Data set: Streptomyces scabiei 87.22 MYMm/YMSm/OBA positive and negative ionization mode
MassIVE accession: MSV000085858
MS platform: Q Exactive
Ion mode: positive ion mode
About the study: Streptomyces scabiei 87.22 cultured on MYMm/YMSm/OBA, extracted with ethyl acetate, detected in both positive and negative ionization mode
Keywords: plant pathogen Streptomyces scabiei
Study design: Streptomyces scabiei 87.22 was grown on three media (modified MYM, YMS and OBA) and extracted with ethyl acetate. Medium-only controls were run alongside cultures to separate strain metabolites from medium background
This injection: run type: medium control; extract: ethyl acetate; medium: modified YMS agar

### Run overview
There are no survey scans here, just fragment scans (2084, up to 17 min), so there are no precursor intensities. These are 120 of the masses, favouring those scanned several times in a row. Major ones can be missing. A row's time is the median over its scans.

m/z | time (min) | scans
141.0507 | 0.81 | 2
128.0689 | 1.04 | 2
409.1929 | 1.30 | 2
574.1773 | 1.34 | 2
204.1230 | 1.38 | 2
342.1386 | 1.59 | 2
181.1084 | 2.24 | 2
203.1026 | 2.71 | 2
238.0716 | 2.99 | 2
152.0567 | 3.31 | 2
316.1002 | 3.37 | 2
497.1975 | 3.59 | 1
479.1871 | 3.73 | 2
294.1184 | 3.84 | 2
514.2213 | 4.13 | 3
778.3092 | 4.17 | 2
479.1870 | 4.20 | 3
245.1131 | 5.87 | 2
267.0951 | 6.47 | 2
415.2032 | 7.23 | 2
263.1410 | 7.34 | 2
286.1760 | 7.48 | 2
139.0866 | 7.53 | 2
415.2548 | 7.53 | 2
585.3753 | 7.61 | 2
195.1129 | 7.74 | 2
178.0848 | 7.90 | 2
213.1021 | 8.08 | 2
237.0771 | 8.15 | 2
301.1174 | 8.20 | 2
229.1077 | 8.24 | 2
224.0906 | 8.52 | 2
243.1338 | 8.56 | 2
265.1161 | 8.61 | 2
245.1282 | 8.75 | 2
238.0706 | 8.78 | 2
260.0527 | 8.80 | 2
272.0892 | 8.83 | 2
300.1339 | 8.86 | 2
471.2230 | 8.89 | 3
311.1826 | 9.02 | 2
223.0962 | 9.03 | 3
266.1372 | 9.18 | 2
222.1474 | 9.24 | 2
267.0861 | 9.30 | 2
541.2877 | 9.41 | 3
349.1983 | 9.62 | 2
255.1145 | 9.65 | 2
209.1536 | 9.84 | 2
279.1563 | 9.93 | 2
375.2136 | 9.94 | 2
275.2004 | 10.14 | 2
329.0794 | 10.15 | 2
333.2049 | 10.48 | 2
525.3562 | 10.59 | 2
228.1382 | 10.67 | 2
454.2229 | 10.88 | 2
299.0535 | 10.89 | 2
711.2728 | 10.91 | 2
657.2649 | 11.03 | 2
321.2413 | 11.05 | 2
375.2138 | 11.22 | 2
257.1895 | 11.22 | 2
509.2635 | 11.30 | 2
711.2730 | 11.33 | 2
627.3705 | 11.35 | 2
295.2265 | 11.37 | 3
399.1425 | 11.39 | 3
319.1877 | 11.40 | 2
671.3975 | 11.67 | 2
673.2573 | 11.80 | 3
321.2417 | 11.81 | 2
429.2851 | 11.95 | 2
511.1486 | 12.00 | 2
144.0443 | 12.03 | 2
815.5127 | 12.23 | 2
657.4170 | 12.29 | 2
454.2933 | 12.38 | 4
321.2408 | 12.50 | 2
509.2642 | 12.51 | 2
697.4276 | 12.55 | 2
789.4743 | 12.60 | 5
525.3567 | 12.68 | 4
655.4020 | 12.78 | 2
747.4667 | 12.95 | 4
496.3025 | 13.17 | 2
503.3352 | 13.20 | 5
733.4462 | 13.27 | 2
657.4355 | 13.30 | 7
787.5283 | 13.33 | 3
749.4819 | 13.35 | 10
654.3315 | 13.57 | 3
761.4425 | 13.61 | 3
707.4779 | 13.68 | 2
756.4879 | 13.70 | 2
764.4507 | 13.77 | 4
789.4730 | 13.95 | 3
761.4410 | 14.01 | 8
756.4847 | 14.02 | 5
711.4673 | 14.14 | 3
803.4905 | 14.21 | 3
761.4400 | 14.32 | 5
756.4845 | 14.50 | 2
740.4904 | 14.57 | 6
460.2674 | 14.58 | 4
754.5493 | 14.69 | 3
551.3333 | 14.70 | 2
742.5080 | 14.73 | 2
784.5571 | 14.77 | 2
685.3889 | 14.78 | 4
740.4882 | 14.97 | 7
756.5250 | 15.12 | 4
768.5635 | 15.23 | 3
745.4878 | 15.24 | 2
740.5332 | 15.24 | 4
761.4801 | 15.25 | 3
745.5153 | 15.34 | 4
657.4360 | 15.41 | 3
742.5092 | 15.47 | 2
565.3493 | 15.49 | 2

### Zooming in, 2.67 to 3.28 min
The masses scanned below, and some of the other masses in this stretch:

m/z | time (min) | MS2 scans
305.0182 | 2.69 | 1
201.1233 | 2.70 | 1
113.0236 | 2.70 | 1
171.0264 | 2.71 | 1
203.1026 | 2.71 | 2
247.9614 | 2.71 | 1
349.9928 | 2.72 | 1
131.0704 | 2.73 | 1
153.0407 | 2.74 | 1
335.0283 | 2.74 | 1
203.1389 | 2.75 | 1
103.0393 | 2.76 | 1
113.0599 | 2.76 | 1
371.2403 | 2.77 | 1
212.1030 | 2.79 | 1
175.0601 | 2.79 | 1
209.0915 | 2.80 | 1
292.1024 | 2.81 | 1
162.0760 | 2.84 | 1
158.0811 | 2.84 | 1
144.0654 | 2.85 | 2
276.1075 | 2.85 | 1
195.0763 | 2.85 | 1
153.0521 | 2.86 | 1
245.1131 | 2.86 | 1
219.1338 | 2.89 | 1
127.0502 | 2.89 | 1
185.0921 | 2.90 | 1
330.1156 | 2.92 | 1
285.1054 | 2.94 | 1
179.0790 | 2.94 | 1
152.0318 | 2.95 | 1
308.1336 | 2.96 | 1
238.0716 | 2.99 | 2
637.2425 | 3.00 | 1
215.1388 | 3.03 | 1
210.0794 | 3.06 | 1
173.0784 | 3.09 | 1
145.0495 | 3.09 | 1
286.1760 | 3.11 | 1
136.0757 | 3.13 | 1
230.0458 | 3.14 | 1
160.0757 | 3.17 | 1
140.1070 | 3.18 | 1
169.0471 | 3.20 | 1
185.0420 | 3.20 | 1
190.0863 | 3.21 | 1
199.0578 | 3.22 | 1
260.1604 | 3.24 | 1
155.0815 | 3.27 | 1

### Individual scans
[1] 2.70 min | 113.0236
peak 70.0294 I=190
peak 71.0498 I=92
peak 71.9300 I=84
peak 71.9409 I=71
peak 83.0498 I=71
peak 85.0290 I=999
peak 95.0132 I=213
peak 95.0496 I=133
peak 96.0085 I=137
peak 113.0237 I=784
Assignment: Tentative composition C5H5O3+. Estimated probability 0.53.
Peaks:
  113.0237 C5H5O3+ precursor
  95.0132 C5H3O2+ (loss of H2O)
  85.0290 C4H5O2+ (loss of CO)

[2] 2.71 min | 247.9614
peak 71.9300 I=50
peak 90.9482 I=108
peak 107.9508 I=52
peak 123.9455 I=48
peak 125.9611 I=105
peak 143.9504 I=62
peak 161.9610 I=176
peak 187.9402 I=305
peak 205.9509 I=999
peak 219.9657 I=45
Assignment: Likely inorganic or metal-containing ion. Estimated probability 0.80.

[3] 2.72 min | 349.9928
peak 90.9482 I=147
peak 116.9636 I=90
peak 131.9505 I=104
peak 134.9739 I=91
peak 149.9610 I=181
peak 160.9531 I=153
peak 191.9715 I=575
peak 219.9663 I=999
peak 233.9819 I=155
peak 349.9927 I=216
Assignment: Likely inorganic or metal-containing ion. Estimated probability 0.80.

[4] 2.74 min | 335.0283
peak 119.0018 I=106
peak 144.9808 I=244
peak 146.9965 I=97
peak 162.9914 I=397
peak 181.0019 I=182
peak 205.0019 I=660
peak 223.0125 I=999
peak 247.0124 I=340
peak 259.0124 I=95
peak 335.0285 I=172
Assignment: Likely metal adduct ion. Estimated probability 0.90.

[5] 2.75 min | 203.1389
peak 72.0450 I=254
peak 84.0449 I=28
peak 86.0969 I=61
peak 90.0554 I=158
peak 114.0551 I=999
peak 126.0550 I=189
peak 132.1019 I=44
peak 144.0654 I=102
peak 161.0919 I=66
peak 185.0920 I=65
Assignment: Likely formula C9H18N2O3 ([M+H]+, ion C9H19N2O3+). Estimated probability 0.87.
Peaks:
  161.0919 C6H13N2O3+ (loss of C3H6)
  144.0654 C6H10NO3+ (loss of C3H9N)
  132.1019 C6H14NO2+ (loss of C3H5NO)
  126.0550 C6H8NO2+
  114.0551 C5H8NO2+ (loss of C4H11NO)
  90.0554 C3H8NO2+
  86.0969 C5H12N+
  72.0450 C3H6NO+

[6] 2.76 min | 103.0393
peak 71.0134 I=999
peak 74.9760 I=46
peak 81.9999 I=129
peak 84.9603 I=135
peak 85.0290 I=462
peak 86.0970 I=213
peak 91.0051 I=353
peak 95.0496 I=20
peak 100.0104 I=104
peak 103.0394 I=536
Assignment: Mass differences fit H2O to 85.0290, CH4O to 71.0134. Fragments with one fitting formula: 85.0290 C4H5O2+. No formula scored well. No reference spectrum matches.

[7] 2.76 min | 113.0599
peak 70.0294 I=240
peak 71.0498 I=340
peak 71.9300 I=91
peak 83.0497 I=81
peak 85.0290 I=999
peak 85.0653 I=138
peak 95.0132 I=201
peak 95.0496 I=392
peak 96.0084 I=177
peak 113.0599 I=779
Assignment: Ion formula C6H9O2+; adduct and structure open. Estimated probability 1.00.
Peaks:
  113.0599 C6H9O2+ precursor
  95.0496 C6H7O+ (loss of H2O)
  85.0653 C5H9O+ (loss of CO)
  85.0290 C4H5O2+ (loss of C2H4)
  83.0497 C5H7O+ (loss of CH2O)
  71.0498 C4H7O+ (loss of C2H2O)

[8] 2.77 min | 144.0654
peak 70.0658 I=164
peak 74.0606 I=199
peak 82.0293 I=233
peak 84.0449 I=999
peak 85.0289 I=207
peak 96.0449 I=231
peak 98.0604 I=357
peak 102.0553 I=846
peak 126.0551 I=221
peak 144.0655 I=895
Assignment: Ion formula C6H10NO3+; adduct and structure open. Estimated probability 0.99.
Peaks:
  144.0655 C6H10NO3+ precursor
  126.0551 C6H8NO2+ (loss of H2O)
  102.0553 C4H8NO2+ (loss of C2H2O)
  98.0604 C5H8NO+ (loss of CH2O2)
  96.0449 C5H6NO+ (loss of CH4O2)
  85.0289 C4H5O2+ (loss of C2H5NO)
  84.0449 C4H6NO+ (loss of C2H4O2)
  82.0293 C4H4NO+ (loss of C2H6O2)
  74.0606 C3H8NO+ (loss of C3H2O2)
  70.0658 C4H8N+ (loss of C2H2O3)

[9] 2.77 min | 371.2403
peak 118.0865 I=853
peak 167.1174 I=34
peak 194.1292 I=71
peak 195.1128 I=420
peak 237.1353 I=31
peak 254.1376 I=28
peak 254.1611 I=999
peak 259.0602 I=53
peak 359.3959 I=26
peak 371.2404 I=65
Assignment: Fragments with one fitting formula: 118.0865 C5H12NO2+. No formula scored well. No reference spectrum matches.

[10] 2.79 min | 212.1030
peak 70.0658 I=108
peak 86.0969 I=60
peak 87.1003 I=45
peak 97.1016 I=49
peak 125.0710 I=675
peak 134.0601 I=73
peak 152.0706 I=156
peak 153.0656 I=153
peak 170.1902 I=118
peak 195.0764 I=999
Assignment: Likely formula C9H13N3O3 ([M+H]+, ion C9H14N3O3+). Estimated probability 0.89.
Peaks:
  195.0764 C9H11N2O3+ (loss of NH3)
  153.0656 C7H9N2O2+ (loss of C2H5NO)
  152.0706 C8H10NO2+ (loss of CH4N2O)
  134.0601 C8H8NO+ (loss of CH6N2O2)
  125.0710 C6H9N2O+ (loss of C3H5NO2)
  97.1016 C7H13+
  86.0969 C5H12N+
  70.0658 C4H8N+
Chance of each structure for C9H13N3O3 [M+H]+:
  NC(=O)CC1NC(=O)C2CCCN2C1=O (in silico), p=11%
  not listed, p=89%

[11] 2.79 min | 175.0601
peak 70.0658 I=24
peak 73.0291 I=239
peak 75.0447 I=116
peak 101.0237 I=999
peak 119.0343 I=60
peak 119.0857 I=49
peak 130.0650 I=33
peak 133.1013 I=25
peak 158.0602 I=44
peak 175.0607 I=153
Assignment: Ion formula C7H11O5+; adduct and structure open. Estimated probability 0.99.
Peaks:
  175.0607 C7H11O5+ precursor
  119.0343 C4H7O4+ (loss of C3H4O)
  101.0237 C4H5O3+ (loss of C3H6O2)
  75.0447 C3H7O2+
  73.0291 C3H5O2+
Chance of each structure for C7H12O6 [M+H-H2O]+:
  4-(3,3-dihydroxypropoxy)-4-oxobutanoic acid, O=C(O)CCC(=O)OCCC(O)O, p=7%
  4-(2,3-dihydroxypropoxy)-4-oxobutanoic acid, O=C(O)CCC(=O)OCC(O)CO, p=5%
  not listed, p=88%

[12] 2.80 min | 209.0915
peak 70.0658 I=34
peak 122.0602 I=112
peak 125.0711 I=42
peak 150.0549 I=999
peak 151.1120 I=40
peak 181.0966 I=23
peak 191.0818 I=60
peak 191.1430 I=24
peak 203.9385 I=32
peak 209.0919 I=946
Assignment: Likely formula C10H12N2O3 ([M+H]+, ion C10H13N2O3+). Estimated probability 0.73.
Peaks:
  209.0919 C10H13N2O3+ precursor
  191.0818 C10H11N2O2+ (loss of H2O)
  150.0549 C8H8NO2+ (loss of C2H5NO)
  125.0711 C6H9N2O+ (loss of C4H4O2)
  122.0602 C7H8NO+ (loss of C3H5NO2)

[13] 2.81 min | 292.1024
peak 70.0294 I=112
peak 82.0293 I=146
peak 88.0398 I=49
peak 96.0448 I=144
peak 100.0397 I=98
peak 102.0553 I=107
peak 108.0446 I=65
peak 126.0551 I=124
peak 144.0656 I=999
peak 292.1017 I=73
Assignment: Tentative composition C11H18NO8+. Estimated probability 0.81.
Peaks:
  292.1017 C11H18NO8+ precursor
  144.0656 C6H10NO3+
  126.0551 C6H8NO2+
  108.0446 C6H6NO+
  102.0553 C4H8NO2+
  100.0397 C4H6NO2+
  96.0448 C5H6NO+
  88.0398 C3H6NO2+
  82.0293 C4H4NO+
  70.0294 C3H4NO+

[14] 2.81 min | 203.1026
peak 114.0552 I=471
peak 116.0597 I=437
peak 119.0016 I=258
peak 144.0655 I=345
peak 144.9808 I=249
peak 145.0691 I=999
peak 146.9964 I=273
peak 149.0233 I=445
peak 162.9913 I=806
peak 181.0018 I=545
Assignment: Ion formula C8H15N2O4+; adduct and structure open. This scan alone may not settle the call. Some main peaks are unassigned, so the spectrum may be mixed.

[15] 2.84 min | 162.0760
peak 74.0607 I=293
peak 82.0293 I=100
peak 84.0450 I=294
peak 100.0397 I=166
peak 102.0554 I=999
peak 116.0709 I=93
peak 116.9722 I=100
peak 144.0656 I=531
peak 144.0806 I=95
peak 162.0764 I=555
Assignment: Likely formula C6H11NO4 ([M+H]+, ion C6H12NO4+). Estimated probability 0.92.
Peaks:
  162.0764 C6H12NO4+ precursor
  144.0656 C6H10NO3+ (loss of H2O)
  116.0709 C5H10NO2+ (loss of CH2O2)
  102.0554 C4H8NO2+ (loss of C2H4O2)
  100.0397 C4H6NO2+ (loss of C2H6O2)
  84.0450 C4H6NO+ (loss of C2H6O3)
  82.0293 C4H4NO+
  74.0607 C3H8NO+ (loss of C3H4O3)
Chance of each structure for C6H11NO4 [M+H]+:
  3-(2,3-dihydroxypropylamino)prop-2-enoic acid, O=C(O)C=CNCC(O)CO, p=44%
  not listed, p=56%

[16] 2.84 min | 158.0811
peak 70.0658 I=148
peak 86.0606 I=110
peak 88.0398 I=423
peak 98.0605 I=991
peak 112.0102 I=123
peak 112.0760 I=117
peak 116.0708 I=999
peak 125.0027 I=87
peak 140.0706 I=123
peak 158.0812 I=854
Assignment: Ion formula C7H12NO3+; adduct and structure open. Estimated probability 0.99.
Peaks:
  158.0812 C7H12NO3+ precursor
  140.0706 C7H10NO2+ (loss of H2O)
  116.0708 C5H10NO2+ (loss of C2H2O)
  112.0760 C6H10NO+ (loss of CH2O2)
  98.0605 C5H8NO+ (loss of C2H4O2)
  88.0398 C3H6NO2+ (loss of C4H6O)
  86.0606 C4H8NO+ (loss of C3H4O2)
  70.0658 C4H8N+ (loss of C3H4O3)

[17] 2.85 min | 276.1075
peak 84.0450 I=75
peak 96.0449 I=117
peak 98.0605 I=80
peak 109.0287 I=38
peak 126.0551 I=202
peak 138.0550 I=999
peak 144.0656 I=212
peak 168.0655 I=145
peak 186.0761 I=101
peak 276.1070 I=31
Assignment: Ion formula C11H18NO7+; adduct and structure open. Estimated probability 1.00. Likely class: Organooxygen compounds.
Peaks:
  276.1070 C11H18NO7+ precursor
  186.0761 C8H12NO4+ (loss of C3H6O3)
  168.0655 C8H10NO3+
  144.0656 C6H10NO3+
  138.0550 C7H8NO2+
  126.0551 C6H8NO2+
  98.0605 C5H8NO+
  96.0449 C5H6NO+
  84.0450 C4H6NO+

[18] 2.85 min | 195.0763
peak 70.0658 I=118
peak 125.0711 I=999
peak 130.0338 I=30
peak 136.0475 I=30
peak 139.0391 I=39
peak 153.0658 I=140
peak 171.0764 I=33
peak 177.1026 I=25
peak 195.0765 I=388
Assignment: Appears at about the same time as scan 10, and the two masses fit one molecule, C9H13N3O3, as [M+H]+ there and [M+H-NH3]+ here. That would make the ion C9H11N2O3+.
Peaks:
  195.0765 C9H11N2O3+ precursor
  153.0658 C7H9N2O2+ (loss of C2H2O)
  125.0711 C6H9N2O+ (loss of C3H2O2)
  70.0658 C4H8N+

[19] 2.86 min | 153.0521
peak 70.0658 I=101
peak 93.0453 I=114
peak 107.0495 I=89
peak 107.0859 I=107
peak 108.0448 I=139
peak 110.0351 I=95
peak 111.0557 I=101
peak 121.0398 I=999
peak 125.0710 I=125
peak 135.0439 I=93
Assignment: Fragments with one fitting formula: 111.0557 C5H7N2O+, 110.0351 C4H4N3O+, 108.0448 C6H6NO+, 93.0453 C5H5N2+. No formula scored well. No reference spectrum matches.

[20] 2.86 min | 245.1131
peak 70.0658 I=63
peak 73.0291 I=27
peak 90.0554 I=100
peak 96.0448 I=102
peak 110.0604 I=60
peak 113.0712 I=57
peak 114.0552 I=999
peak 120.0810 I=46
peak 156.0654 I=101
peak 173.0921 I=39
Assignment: Ion formula C10H17N2O5+; adduct and structure open. Estimated probability 0.99. Likely class: Carboxylic acids and derivatives.
Peaks:
  156.0654 C7H10NO3+ (loss of C3H7NO2)
  120.0810 C8H10N+
  114.0552 C5H8NO2+
  113.0712 C5H9N2O+
  110.0604 C6H8NO+
  96.0448 C5H6NO+
  90.0554 C3H8NO2+
  70.0658 C4H8N+

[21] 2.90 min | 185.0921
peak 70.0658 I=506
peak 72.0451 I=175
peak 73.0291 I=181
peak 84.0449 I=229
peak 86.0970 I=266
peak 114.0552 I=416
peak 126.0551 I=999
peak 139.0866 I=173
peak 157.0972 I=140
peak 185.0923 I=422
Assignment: Ion formula C8H13N2O3+; adduct and structure open. Estimated probability 0.99.
Peaks:
  185.0923 C8H13N2O3+ precursor
  157.0972 C7H13N2O2+ (loss of CO)
  139.0866 C7H11N2O+ (loss of CH2O2)
  126.0551 C6H8NO2+ (loss of C2H5NO)
  114.0552 C5H8NO2+ (loss of C3H5NO)
  86.0970 C5H12N+ (loss of C3HNO3)
  84.0449 C4H6NO+
  73.0291 C3H5O2+
  72.0451 C3H6NO+
  70.0658 C4H8N+

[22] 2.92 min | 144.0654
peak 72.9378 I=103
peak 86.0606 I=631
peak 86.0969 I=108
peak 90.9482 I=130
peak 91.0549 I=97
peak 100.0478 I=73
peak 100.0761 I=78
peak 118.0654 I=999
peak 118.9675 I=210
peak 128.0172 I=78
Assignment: Ion formula C6H10NO3+; adduct and structure open. Some main peaks are unassigned, so the spectrum may be mixed.

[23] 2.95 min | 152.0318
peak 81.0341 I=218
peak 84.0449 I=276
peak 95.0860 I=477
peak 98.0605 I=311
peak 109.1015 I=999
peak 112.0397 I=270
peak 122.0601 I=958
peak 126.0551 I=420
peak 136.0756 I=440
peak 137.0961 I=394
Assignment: Fragments with one fitting formula: 112.0397 C5H6NO2+, 84.0449 C4H6NO+, 81.0341 C5H5O+. Often a marker: 84.0449 (glutamate or glutamine fragment); isomers are possible. No formula scored well. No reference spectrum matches.

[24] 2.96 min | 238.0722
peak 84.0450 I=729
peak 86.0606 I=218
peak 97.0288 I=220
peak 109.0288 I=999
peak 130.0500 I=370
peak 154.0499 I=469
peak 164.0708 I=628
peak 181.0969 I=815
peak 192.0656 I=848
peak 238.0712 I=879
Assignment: Mass differences fit C5H7NO3 to 109.0288. Fragments with one fitting formula: 154.0499 C7H8NO3+, 130.0500 C5H8NO3+, 109.0288 C6H5O2+, 97.0288 C5H5O2+, 86.0606 C4H8NO+, 84.0450 C4H6NO+. Often a marker: 84.0450 (glutamate or glutamine fragment); isomers are possible. No formula scored well. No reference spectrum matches.

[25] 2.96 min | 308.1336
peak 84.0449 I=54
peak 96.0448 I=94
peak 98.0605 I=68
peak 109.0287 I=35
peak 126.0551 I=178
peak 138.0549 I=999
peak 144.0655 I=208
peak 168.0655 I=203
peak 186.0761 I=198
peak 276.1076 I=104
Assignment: [M+H]+ of C12H21NO8; a weak lead is COC1OC(CO)C(O)C(OC(C)C(=O)O)C1NC(C)=O or something close to it. Estimated probability 0.52. Likely class: Organooxygen compounds.
Peaks:
  276.1076 C11H18NO7+ (loss of CH4O)
  186.0761 C8H12NO4+
  168.0655 C8H10NO3+
  144.0655 C6H10NO3+
  138.0549 C7H8NO2+
  126.0551 C6H8NO2+
  98.0605 C5H8NO+
  96.0448 C5H6NO+
  84.0449 C4H6NO+
Chance of each structure for C12H21NO8 [M+H]+:
  COC1OC(CO)C(O)C(OC(C)C(=O)O)C1NC(C)=O, p=37%
  not listed, p=63%

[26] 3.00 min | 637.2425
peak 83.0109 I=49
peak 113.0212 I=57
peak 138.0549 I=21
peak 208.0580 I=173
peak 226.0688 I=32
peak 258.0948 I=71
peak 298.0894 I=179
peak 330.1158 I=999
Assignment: Appears at about the same time as scan 25, and the two masses fit one molecule, C12H21NO8, as [M+H]+ there and [2M+Na]+ here. That would make the ion C24H42N2NaO16+.
Peaks:
  330.1158 C12H21NNaO8+
  298.0894 C11H17NNaO7+
  258.0948 C9H17NNaO6+
  208.0580 C8H11NNaO4+
  113.0212 C3H6NaO3+
  83.0109 C2H4NaO2+

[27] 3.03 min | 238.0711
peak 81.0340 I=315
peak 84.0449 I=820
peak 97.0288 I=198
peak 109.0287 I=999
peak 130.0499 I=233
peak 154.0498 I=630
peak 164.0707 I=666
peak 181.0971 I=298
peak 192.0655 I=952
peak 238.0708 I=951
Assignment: Likely formula C11H11NO5 ([M+H]+, ion C11H12NO5+). Estimated probability 0.78. Likely class: Carboxylic acids and derivatives.
Peaks:
  238.0708 C11H12NO5+ precursor
  192.0655 C10H10NO3+ (loss of CH2O2)
  164.0707 C9H10NO2+ (loss of C2H2O3)
  154.0498 C7H8NO3+ (loss of C4H4O2)
  130.0499 C5H8NO3+
  109.0287 C6H5O2+
  97.0288 C5H5O2+
  84.0449 C4H6NO+
  81.0340 C5H5O+
Chance of each structure for C11H11NO5 [M+H]+:
  O=C(CN1C(=O)CCC1C(=O)O)c1ccco1, p=38%
  not listed, p=62%

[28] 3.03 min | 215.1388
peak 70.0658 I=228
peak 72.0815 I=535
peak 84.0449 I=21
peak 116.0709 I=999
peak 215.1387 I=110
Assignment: Neutral formula C10H18N2O3 ([M+H]+); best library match Valylproline, SMILES C(=O)(O)C1CCCN1C(=O)C(N)C(C)C. Class: Carboxylic acids and derivatives.
Peaks:
  215.1387 C10H19N2O3+ precursor
  116.0709 C5H10NO2+ (loss of C5H9NO)
  84.0449 C4H6NO+
  72.0815 C4H10N+ valine immonium
  70.0658 C4H8N+ pyrrolinium (proline/pyrrolidine immonium)

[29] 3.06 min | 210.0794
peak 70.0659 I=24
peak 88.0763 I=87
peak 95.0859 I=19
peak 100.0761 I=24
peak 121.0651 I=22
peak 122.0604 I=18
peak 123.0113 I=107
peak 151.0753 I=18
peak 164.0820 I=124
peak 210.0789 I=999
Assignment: Tentative composition C7H16NO4S+. Estimated probability 0.86.
Peaks:
  210.0789 C7H16NO4S+ precursor
  123.0113 C3H7O3S+ (loss of C4H9NO)
  122.0604 C7H8NO+
  100.0761 C5H10NO+
  95.0859 C7H11+
  88.0763 C4H10NO+
  70.0659 C4H8N+

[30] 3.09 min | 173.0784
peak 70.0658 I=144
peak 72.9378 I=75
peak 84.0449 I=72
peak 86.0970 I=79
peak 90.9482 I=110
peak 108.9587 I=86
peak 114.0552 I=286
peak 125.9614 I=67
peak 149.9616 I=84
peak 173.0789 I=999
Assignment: Fragments with one fitting formula: 114.0552 C5H8NO2+. No formula scored well. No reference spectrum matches.

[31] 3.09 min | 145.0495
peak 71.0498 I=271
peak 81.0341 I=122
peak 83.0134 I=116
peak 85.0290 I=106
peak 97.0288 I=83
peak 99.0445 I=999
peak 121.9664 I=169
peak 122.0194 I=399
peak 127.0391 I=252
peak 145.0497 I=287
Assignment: Ion formula C6H9O4+; adduct and structure open. Estimated probability 1.00.
Peaks:
  145.0497 C6H9O4+ precursor
  127.0391 C6H7O3+ (loss of H2O)
  99.0445 C5H7O2+ (loss of CH2O2)
  97.0288 C5H5O2+ (loss of CH4O2)
  85.0290 C4H5O2+ (loss of C2H4O2)
  83.0134 C4H3O2+ (loss of C2H6O2)
  81.0341 C5H5O+ (loss of CH2O2 + H2O)
  71.0498 C4H7O+ (loss of C2H2O3)

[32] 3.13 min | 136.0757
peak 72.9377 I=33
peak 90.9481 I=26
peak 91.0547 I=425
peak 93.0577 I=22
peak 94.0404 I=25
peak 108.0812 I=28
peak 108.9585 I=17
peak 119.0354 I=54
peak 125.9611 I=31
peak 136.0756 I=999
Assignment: Ion formula C8H10NO+; adduct and structure open. Estimated probability 1.00.
Peaks:
  136.0756 C8H10NO+ precursor
  108.0812 C7H10N+ (loss of CO)
  91.0547 C7H7+ (loss of CH3NO)

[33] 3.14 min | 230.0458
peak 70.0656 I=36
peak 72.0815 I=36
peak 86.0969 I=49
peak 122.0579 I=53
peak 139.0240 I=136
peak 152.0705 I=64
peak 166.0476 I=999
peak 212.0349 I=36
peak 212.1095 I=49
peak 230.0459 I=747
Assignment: Likely formula C7H13NO4S ([M+Na]+, ion C7H13NNaO4S+). Estimated probability 0.96. Likely class: Carboxylic acids and derivatives.
Peaks:
  230.0459 C7H13NNaO4S+ precursor
  166.0476 C6H9NNaO3+ (loss of CH4OS)
  122.0579 C5H9NNaO+
  86.0969 C5H12N+
Chance of each structure for C7H13NO4S [M+Na]+:
  N-Acetylmethionine sulfoxide, CC(=O)NC(CCS(C)=O)C(=O)O, p=44%
  not listed, p=56%

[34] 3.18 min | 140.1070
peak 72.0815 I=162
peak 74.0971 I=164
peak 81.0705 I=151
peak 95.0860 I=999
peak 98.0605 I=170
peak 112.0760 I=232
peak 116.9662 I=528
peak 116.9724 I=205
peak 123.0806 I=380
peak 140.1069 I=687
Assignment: Ion formula C8H14NO+; adduct and structure open. Estimated probability 0.98.
Peaks:
  140.1069 C8H14NO+ precursor
  123.0806 C8H11O+ (loss of NH3)
  112.0760 C6H10NO+ (loss of C2H4)
  98.0605 C5H8NO+ (loss of C3H6)
  95.0860 C7H11+ (loss of CH3NO)
  81.0705 C6H9+ (loss of C2H5NO)
  74.0971 C4H12N+ (loss of C4H2O)
  72.0815 C4H10N+ (loss of C4H4O)

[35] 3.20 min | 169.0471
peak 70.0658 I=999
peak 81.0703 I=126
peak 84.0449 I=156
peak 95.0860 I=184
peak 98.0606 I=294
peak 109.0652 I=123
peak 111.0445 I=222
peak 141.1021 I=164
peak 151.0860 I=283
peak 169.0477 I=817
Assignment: No formula scored well. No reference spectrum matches.

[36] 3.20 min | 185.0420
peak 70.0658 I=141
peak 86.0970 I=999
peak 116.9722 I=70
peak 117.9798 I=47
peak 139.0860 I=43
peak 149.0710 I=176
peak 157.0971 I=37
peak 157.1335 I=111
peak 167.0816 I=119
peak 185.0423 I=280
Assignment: No formula scored well. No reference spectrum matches.

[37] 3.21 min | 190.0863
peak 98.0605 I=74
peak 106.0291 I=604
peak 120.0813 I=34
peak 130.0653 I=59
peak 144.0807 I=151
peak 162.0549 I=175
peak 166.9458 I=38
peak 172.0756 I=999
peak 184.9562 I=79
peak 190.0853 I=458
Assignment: Ion formula C11H12NO2+; adduct and structure open. Estimated probability 0.99.
Peaks:
  190.0853 C11H12NO2+ precursor
  172.0756 C11H10NO+ (loss of H2O)
  162.0549 C9H8NO2+ (loss of C2H4)
  144.0807 C10H10N+ (loss of CH2O2)
  130.0653 C9H8N+ (loss of C2H4O2)
  106.0291 C6H4NO+ (loss of C5H8O)
  98.0605 C5H8NO+ (loss of C6H4O)

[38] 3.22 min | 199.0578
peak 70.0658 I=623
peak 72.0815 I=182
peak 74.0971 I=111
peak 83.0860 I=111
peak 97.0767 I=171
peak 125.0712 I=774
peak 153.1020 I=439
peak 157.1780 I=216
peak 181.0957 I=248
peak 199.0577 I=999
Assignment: Fragments with one fitting formula: 125.0712 C6H9N2O+. No formula scored well. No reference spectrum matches.

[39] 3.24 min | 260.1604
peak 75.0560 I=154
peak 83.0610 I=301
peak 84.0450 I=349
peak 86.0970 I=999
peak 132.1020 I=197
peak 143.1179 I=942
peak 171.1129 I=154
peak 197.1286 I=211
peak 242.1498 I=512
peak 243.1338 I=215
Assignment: Likely formula C11H21N3O4 ([M+H]+, ion C11H22N3O4+). Estimated probability 0.98. Likely class: Carboxylic acids and derivatives.
Peaks:
  243.1338 C11H19N2O4+ (loss of NH3)
  242.1498 C11H20N3O3+ (loss of H2O)
  197.1286 C10H17N2O2+ (loss of CH5NO2)
  171.1129 C8H15N2O2+ (loss of C3H7NO2)
  143.1179 C7H15N2O+
  132.1020 C6H14NO2+
  86.0970 C5H12N+
  84.0450 C4H6NO+
  83.0610 C4H7N2+
  75.0560 C2H7N2O+
Chance of each structure for C11H21N3O4 [M+H]+:
  Gln-Ile, CCC(C)C(NC(=O)C(N)CCC(N)=O)C(=O)O, p=13%
  Gln-Leu, CC(C)CC(NC(=O)C(N)CCC(N)=O)C(=O)O, p=4%
  not listed, p=83%

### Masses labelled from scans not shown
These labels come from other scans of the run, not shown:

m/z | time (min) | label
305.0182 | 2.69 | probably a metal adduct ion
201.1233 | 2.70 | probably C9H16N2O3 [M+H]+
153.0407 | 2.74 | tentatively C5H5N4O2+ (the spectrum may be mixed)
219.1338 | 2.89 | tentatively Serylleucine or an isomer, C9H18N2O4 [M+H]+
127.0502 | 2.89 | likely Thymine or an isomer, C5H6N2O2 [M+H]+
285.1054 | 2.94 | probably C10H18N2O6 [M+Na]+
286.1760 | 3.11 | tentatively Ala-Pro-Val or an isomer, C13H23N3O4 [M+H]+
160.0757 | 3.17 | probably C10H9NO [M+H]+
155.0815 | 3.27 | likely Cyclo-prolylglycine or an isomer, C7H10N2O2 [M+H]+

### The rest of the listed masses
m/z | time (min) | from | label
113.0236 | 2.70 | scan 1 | tentatively C5H5O3+
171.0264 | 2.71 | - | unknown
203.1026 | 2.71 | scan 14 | probably C8H15N2O4+ (the spectrum may be mixed)
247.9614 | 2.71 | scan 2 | probably an inorganic or metal-containing ion
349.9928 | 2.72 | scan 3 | probably an inorganic or metal-containing ion
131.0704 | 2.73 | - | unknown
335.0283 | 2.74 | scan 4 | probably a metal adduct ion
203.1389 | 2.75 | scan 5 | probably C9H18N2O3 [M+H]+
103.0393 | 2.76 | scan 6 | unknown
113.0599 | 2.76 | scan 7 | C6H9O2+
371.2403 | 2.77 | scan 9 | unknown
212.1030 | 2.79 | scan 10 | probably C9H13N3O3 [M+H]+
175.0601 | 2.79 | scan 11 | C7H11O5+
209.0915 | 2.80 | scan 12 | probably C10H12N2O3 [M+H]+
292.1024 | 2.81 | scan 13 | tentatively C11H18NO8+
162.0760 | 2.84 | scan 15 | probably C6H11NO4 [M+H]+
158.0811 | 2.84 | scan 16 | C7H12NO3+
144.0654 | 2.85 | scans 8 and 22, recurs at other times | C6H10NO3+ (perhaps background, or a peak's tail)
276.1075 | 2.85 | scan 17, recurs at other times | C11H18NO7+ (perhaps background, or a peak's tail)
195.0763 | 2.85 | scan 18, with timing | probably [M+H-NH3]+ of the molecule that gives 212.1030 (C9H13N3O3)
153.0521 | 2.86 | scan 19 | unknown
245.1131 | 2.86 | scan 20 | C10H17N2O5+
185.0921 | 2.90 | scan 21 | C8H13N2O3+
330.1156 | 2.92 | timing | probably [M+Na]+ of the molecule that gives 308.1336 (tentatively COC1OC(CO)C(O)C(OC(C)C(=O)O)C1NC(C)=O or an isomer)
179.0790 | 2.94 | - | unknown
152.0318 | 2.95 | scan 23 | unknown
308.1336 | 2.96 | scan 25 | tentatively COC1OC(CO)C(O)C(OC(C)C(=O)O)C1NC(C)=O or an isomer, C12H21NO8 [M+H]+
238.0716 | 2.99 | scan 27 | probably C11H11NO5 [M+H]+
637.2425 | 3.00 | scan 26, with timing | probably [2M+Na]+ of the molecule that gives 308.1336 (tentatively COC1OC(CO)C(O)C(OC(C)C(=O)O)C1NC(C)=O or an isomer)
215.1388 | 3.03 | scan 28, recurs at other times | putatively Valylproline, C10H18N2O3 [M+H]+ (perhaps background, or a peak's tail)
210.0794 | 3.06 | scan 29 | tentatively C7H16NO4S+
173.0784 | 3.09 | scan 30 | unknown
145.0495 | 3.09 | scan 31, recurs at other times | C6H9O4+ (perhaps background, or a peak's tail)
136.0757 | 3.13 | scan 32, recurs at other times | C8H10NO+ (perhaps background, or a peak's tail)
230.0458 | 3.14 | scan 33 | probably C7H13NO4S [M+Na]+
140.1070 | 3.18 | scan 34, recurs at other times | C8H14NO+ (perhaps background, or a peak's tail)
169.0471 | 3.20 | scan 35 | unknown
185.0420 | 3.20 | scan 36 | unknown
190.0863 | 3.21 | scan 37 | C11H12NO2+
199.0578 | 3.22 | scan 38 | unknown
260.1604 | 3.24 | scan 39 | probably C11H21N3O4 [M+H]+

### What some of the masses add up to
- At 2.79 min, 2 masses probably come from one molecule, C9H13N3O3: 212.1030 [M+H]+ and 195.0763 [M+H-NH3]+.
- At 2.96 min, 3 masses probably come from one molecule, tentatively COC1OC(CO)C(O)C(OC(C)C(=O)O)C1NC(C)=O or an isomer (C12H21NO8): 308.1336 [M+H]+, 330.1156 [M+Na]+ and 637.2425 [2M+Na]+.